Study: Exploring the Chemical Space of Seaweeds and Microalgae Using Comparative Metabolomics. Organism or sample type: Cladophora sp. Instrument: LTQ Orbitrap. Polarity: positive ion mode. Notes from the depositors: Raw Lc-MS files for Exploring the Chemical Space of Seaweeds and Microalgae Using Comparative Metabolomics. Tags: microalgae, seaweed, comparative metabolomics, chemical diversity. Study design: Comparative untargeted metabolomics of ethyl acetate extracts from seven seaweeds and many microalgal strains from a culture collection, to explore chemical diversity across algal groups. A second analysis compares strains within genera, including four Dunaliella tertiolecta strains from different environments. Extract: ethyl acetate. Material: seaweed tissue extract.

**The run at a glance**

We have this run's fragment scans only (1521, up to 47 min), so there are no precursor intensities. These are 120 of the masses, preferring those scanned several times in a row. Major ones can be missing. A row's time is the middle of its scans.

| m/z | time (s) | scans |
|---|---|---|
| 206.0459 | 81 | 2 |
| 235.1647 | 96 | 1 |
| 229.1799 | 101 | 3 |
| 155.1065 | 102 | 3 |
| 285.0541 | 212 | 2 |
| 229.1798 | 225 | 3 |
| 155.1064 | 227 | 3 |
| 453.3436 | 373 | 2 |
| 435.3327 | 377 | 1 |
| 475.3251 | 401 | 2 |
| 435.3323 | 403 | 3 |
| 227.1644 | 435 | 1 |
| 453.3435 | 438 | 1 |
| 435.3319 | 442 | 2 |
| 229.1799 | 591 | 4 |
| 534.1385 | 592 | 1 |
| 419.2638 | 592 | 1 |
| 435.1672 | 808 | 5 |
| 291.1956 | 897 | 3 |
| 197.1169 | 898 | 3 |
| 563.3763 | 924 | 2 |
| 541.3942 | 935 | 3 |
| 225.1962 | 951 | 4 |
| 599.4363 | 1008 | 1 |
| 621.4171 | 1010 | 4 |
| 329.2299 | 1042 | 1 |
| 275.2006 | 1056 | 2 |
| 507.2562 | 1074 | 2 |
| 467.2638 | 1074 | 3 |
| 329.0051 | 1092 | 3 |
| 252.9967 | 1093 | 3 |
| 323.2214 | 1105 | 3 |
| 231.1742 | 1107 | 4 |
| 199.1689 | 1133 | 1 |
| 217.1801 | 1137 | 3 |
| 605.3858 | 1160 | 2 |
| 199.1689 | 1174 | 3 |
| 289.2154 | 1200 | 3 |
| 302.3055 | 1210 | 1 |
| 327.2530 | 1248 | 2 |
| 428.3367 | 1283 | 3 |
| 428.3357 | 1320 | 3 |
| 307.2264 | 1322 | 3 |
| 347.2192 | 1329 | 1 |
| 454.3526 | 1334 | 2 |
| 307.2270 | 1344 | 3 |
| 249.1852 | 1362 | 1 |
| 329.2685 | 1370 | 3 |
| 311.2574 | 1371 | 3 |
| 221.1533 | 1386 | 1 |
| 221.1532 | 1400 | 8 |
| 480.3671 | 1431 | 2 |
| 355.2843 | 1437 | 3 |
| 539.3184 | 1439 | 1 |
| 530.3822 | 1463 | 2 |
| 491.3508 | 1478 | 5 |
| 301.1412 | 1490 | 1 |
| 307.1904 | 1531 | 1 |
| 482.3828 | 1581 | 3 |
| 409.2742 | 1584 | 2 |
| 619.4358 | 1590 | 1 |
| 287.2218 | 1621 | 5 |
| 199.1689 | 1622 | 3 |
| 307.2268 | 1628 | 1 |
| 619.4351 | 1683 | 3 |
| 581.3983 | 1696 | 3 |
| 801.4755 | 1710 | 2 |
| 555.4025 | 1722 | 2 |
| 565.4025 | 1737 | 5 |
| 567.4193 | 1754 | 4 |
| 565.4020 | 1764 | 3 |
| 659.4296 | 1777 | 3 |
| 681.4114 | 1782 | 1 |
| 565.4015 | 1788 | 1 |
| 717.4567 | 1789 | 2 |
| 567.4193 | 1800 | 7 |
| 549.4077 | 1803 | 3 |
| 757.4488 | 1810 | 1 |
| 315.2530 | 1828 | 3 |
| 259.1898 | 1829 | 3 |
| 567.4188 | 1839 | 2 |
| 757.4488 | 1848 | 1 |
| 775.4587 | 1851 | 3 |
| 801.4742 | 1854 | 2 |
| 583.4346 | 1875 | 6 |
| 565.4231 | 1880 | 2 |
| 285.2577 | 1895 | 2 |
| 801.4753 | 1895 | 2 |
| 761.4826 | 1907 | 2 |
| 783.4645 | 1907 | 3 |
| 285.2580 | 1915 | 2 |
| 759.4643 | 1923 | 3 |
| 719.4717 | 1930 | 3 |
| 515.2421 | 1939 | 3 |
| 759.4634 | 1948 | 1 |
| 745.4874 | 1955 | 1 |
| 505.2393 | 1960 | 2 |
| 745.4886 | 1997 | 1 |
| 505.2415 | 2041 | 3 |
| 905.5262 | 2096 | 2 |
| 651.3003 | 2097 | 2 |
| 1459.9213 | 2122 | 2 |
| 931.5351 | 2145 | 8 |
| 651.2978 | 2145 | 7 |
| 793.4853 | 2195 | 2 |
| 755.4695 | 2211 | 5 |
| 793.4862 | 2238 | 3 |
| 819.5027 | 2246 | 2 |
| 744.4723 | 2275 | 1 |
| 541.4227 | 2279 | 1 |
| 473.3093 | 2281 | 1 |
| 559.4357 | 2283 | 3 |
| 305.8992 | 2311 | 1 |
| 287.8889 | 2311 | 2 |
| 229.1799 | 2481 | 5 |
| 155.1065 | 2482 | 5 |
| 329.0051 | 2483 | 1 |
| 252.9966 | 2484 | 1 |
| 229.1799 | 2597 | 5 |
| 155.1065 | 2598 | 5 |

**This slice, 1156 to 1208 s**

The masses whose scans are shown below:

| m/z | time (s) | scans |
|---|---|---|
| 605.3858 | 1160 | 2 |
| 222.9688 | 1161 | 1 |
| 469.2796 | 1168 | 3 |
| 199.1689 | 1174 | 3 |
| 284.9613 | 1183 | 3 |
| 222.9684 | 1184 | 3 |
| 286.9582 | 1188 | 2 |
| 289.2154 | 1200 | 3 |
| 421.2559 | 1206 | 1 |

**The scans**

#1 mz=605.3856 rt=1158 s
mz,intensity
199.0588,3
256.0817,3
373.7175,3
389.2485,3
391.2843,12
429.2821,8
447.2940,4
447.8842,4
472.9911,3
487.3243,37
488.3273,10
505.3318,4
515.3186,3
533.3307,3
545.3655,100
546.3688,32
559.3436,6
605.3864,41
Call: Best ion formula, uncertain: C29H58NaO11+.
Candidates for C29H58O11 [M+Na]+, with the chance of each:
CC(=O)OC(C)COC(C)COC(C)COC(C)COC(C)COC(C)COC(C)COC(C)COC(C)CO (in silico) (0.14)
none of these (0.86)

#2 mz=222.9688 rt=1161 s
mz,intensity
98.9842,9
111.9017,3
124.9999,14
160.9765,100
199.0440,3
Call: Composition C4H10Cl2O4P+; not identified further. May be an in-source fragment.

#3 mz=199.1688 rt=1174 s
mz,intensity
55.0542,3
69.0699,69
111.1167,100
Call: Fragments: 111.1167 C8H15+, 69.0699 C5H9+. Composition C12H23O2+; not identified further.
Candidates for C12H24O3 [M+H-H2O]+, with the chance of each:
CC(C)C(=O)OCC(C)(C)C(O)C(C)C (0.10)
none of these (0.90)

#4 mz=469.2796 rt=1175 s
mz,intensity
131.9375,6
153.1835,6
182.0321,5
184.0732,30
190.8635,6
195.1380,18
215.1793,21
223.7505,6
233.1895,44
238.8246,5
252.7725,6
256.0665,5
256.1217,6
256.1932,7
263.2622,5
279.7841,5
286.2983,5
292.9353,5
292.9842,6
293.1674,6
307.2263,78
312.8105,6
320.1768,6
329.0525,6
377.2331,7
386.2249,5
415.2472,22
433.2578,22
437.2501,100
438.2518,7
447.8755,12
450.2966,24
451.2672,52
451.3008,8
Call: Mass differences fit 2 H2O to 433.2578, 3 H2O to 415.2472, C6H10O5 to 307.2263.

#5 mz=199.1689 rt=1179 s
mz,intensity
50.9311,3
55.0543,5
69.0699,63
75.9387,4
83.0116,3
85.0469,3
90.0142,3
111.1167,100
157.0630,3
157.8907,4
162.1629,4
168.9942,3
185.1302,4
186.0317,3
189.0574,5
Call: C12H23O2+; most likely C12H22O2 as [M+H]+. No structure assigned. A better scan would help confirm this.
Candidates for C12H22O2 [M+H]+, with the chance of each:
1-Octen-3-yl butyrate, C=CC(CCCCC)OC(=O)CCC (0.12)
none of these (0.88)

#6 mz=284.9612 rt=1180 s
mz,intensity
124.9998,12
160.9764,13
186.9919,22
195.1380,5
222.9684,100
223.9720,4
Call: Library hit: Tris(2-chloroethyl) phosphate; C6H12Cl3O4P; [M+H]+; O=P(OCCCl)(OCCCl)OCCCl. Compound class: Organic phosphoric acids and derivatives.

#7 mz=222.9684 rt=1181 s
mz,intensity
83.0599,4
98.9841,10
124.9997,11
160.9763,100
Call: Best ion formula, uncertain: C4H10Cl2O4P+. Likely class: Organic phosphoric acids and derivatives. May be an in-source fragment.

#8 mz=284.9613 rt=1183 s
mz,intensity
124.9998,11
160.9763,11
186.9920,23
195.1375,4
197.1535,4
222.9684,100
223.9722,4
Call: C6H12Cl3O4P, seen as [M+H]+. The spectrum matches Tris(2-chloroethyl) phosphate, O=P(OCCCl)(OCCCl)OCCCl (MSI level 2). Regioisomers cannot be ruled out by MS2. Belongs to Organic acids and derivatives > Organic phosphoric acids and derivatives.

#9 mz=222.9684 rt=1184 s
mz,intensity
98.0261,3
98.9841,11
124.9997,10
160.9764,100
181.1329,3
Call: Best ion formula, uncertain: C4H10Cl2O4P+. Likely class: Organic phosphoric acids and derivatives. May be an in-source fragment.

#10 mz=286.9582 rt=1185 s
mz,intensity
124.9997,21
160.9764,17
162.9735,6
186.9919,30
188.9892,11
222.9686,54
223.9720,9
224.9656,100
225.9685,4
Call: Best ion formula, uncertain: C6H13Cl3O4P+. The selected precursor is its M+2 isotope peak.

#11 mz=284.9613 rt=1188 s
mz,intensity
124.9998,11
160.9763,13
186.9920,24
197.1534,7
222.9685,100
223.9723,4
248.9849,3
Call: Neutral formula C6H12Cl3O4P ([M+H]+); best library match Tris(2-chloroethyl) phosphate, SMILES O=P(OCCCl)(OCCCl)OCCCl. Class: Organic phosphoric acids and derivatives.

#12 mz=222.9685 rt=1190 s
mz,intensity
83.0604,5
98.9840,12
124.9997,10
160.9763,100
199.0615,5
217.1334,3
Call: Composition C4H10Cl2O4P+; not identified further. May be an in-source fragment.

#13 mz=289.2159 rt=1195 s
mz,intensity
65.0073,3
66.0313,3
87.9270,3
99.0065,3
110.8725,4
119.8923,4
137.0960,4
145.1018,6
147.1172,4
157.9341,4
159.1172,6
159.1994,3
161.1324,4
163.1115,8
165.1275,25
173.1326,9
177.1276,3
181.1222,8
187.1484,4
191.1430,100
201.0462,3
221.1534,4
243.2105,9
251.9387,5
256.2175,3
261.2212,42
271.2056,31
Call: Fragments: 261.2212 C18H29O+, 191.1430 C13H19O+. Best ion formula, uncertain: C19H29O2+.

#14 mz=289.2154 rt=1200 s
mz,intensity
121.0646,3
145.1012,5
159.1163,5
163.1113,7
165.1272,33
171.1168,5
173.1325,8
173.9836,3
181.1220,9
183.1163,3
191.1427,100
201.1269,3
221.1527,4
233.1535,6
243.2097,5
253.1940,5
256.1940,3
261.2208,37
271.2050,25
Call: Mass differences fit H2O to 271.2050, CO to 261.2208. Assigned ions: 261.2208 C18H29O+, 191.1427 C13H19O+. Best ion formula, uncertain: C19H29O2+.

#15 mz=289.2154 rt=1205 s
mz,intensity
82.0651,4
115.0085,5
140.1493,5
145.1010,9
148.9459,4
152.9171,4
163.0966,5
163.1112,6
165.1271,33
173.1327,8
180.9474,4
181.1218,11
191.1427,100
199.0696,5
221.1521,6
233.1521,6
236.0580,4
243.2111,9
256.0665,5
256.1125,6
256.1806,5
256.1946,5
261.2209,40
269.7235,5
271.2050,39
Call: Mass differences fit H2O to 271.2050, CO to 261.2209. Peaks explained: 271.2050 C19H27O+, 261.2209 C18H29O+, 191.1427 C13H19O+, 165.1271 C11H17O+. Best ion formula, uncertain: C19H29O2+.

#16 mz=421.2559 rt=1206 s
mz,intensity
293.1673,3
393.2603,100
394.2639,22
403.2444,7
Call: Mass differences fit CO to 393.2603. Formula candidates: C19H37N2O8+ 0.18.

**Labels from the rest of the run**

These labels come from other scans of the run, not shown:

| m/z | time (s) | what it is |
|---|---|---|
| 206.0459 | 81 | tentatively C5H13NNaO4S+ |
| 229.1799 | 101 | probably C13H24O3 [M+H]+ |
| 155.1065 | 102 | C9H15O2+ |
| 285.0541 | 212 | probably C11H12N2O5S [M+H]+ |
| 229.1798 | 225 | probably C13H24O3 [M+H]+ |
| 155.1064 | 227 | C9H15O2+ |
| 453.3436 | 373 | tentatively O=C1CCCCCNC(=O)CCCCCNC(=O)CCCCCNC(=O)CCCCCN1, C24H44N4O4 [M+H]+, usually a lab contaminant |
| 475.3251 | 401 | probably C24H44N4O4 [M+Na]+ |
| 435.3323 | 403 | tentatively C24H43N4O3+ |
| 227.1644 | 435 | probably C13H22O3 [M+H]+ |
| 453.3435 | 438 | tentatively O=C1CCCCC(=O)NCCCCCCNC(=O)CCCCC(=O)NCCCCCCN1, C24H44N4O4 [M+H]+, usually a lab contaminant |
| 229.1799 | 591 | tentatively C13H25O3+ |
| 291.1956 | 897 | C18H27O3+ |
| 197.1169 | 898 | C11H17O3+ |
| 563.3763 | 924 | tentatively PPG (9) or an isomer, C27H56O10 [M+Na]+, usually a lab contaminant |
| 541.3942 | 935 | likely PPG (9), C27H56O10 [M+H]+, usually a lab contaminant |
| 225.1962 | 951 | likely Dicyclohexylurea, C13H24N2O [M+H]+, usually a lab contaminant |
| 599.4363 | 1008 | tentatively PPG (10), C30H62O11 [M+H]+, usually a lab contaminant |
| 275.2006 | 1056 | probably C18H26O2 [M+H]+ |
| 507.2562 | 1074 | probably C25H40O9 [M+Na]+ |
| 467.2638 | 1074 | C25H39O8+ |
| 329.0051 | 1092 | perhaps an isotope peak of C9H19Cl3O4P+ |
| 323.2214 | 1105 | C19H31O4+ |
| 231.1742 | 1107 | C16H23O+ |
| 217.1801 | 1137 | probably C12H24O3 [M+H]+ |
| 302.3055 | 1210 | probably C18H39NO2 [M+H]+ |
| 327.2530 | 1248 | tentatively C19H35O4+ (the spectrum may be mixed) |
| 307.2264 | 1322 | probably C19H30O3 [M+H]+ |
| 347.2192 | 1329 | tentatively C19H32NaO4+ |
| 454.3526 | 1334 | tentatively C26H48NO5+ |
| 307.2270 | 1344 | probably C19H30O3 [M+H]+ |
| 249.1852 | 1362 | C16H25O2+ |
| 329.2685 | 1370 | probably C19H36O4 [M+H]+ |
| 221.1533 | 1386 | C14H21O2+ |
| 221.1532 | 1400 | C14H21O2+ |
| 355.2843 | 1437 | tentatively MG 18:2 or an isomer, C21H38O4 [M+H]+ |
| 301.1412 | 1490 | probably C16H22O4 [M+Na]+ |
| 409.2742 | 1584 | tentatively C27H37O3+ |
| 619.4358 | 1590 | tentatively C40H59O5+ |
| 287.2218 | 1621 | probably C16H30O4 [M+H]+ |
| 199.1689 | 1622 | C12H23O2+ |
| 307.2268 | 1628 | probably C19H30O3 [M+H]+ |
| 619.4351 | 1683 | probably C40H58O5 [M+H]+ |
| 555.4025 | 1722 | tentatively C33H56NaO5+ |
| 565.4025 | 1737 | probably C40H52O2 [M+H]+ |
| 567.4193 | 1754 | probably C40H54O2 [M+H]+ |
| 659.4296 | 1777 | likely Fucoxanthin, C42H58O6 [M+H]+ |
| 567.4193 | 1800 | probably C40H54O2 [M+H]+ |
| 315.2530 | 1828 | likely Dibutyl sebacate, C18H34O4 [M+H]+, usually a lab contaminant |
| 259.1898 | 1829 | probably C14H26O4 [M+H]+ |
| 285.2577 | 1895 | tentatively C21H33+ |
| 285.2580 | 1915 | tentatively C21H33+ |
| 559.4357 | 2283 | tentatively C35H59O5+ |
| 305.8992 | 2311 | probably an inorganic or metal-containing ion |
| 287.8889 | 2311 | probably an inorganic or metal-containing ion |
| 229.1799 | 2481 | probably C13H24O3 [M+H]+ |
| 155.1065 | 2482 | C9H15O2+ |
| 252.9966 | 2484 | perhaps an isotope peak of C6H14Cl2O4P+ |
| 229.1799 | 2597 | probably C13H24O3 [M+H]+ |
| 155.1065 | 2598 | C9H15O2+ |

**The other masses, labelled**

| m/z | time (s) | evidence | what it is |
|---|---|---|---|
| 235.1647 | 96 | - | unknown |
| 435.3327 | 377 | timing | probably [M+H-H2O]+ of the molecule that gives 453.3436 (tentatively O=C1CCCCCNC(=O)CCCCCNC(=O)CCCCCNC(=O)CCCCCN1), usually a lab contaminant |
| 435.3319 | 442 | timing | probably [M+H-H2O]+ of the molecule that gives 453.3435 (tentatively O=C1CCCCC(=O)NCCCCCCNC(=O)CCCCC(=O)NCCCCCCN1), usually a lab contaminant |
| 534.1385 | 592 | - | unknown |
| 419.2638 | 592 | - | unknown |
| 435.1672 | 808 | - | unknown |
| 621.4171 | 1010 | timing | probably [M+Na]+ of the molecule that gives 599.4363 (tentatively PPG (10)), usually a lab contaminant |
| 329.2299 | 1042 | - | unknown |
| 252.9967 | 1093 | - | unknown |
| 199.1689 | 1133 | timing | probably [M+H-H2O]+ of the molecule that gives 217.1801 (C12H24O3) |
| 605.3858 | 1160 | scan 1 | tentatively C29H58NaO11+ |
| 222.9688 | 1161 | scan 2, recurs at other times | probably C4H10Cl2O4P+ (perhaps background, or a peak's tail) |
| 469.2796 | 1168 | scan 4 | unknown |
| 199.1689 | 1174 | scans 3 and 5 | probably C12H22O2 [M+H]+ |
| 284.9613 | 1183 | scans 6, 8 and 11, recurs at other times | putatively Tris(2-chloroethyl) phosphate, C6H12Cl3O4P [M+H]+, usually a lab contaminant (perhaps background, or a peak's tail) |
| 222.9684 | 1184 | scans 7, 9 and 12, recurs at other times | tentatively C4H10Cl2O4P+ (perhaps background, or a peak's tail) |
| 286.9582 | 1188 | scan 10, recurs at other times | perhaps an isotope peak of C6H13Cl3O4P+ (perhaps background, or a peak's tail) |
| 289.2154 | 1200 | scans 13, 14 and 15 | tentatively C19H29O2+ |
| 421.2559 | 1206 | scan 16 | unknown |
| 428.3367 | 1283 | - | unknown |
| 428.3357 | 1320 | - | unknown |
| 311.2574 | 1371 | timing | probably [M+H-H2O]+ of the molecule that gives 329.2685 (C19H36O4) |
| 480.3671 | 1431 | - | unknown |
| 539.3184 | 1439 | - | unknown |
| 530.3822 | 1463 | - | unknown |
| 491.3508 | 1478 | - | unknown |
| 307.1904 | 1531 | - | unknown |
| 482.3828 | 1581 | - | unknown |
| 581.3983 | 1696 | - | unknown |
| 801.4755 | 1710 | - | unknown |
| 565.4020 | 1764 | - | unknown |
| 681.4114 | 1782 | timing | probably [M+Na]+ of the molecule that gives 659.4296 (likely Fucoxanthin) |
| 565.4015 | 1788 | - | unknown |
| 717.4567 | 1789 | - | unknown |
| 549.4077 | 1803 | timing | probably [M+H-H2O]+ of the molecule that gives 567.4193 (C40H54O2) |
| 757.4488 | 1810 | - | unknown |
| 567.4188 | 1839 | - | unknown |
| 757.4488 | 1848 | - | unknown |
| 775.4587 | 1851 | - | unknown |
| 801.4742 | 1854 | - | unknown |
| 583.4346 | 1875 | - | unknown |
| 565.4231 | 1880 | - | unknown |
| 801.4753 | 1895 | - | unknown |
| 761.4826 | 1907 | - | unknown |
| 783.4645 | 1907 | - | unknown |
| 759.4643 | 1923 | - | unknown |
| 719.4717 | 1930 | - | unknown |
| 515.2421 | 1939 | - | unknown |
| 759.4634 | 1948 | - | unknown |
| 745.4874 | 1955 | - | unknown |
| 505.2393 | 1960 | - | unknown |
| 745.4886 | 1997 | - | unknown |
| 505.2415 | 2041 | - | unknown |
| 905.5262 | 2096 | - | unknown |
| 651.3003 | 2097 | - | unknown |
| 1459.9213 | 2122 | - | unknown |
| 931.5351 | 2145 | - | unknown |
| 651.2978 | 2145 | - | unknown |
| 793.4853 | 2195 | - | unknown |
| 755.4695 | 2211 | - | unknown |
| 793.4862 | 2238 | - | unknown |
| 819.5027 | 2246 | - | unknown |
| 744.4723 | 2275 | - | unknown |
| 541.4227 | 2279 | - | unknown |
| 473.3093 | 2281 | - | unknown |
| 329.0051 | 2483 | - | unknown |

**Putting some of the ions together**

- At 373 s, 2 masses probably come from one molecule, tentatively O=C1CCCCCNC(=O)CCCCCNC(=O)CCCCCNC(=O)CCCCCN1 (C24H44N4O4), usually a lab contaminant: 453.3436 [M+H]+ and 435.3327 [M+H-H2O]+.
- At 438 s, 2 masses probably come from one molecule, tentatively O=C1CCCCC(=O)NCCCCCCNC(=O)CCCCC(=O)NCCCCCCN1 (C24H44N4O4), usually a lab contaminant: 453.3435 [M+H]+ and 435.3319 [M+H-H2O]+.
- At 1008 s, 2 masses probably come from one molecule, tentatively PPG (10) (C30H62O11), usually a lab contaminant: 599.4363 [M+H]+ and 621.4171 [M+Na]+.
- At 1137 s, 2 masses probably come from one molecule, C12H24O3: 217.1801 [M+H]+ and 199.1689 [M+H-H2O]+.
- At 1370 s, 2 masses probably come from one molecule, C19H36O4: 329.2685 [M+H]+ and 311.2574 [M+H-H2O]+.
- At 1777 s, 2 masses probably come from one molecule, likely Fucoxanthin (C42H58O6): 659.4296 [M+H]+ and 681.4114 [M+Na]+.
- At 1800 s, 2 masses probably come from one molecule, C40H54O2: 567.4193 [M+H]+ and 549.4077 [M+H-H2O]+.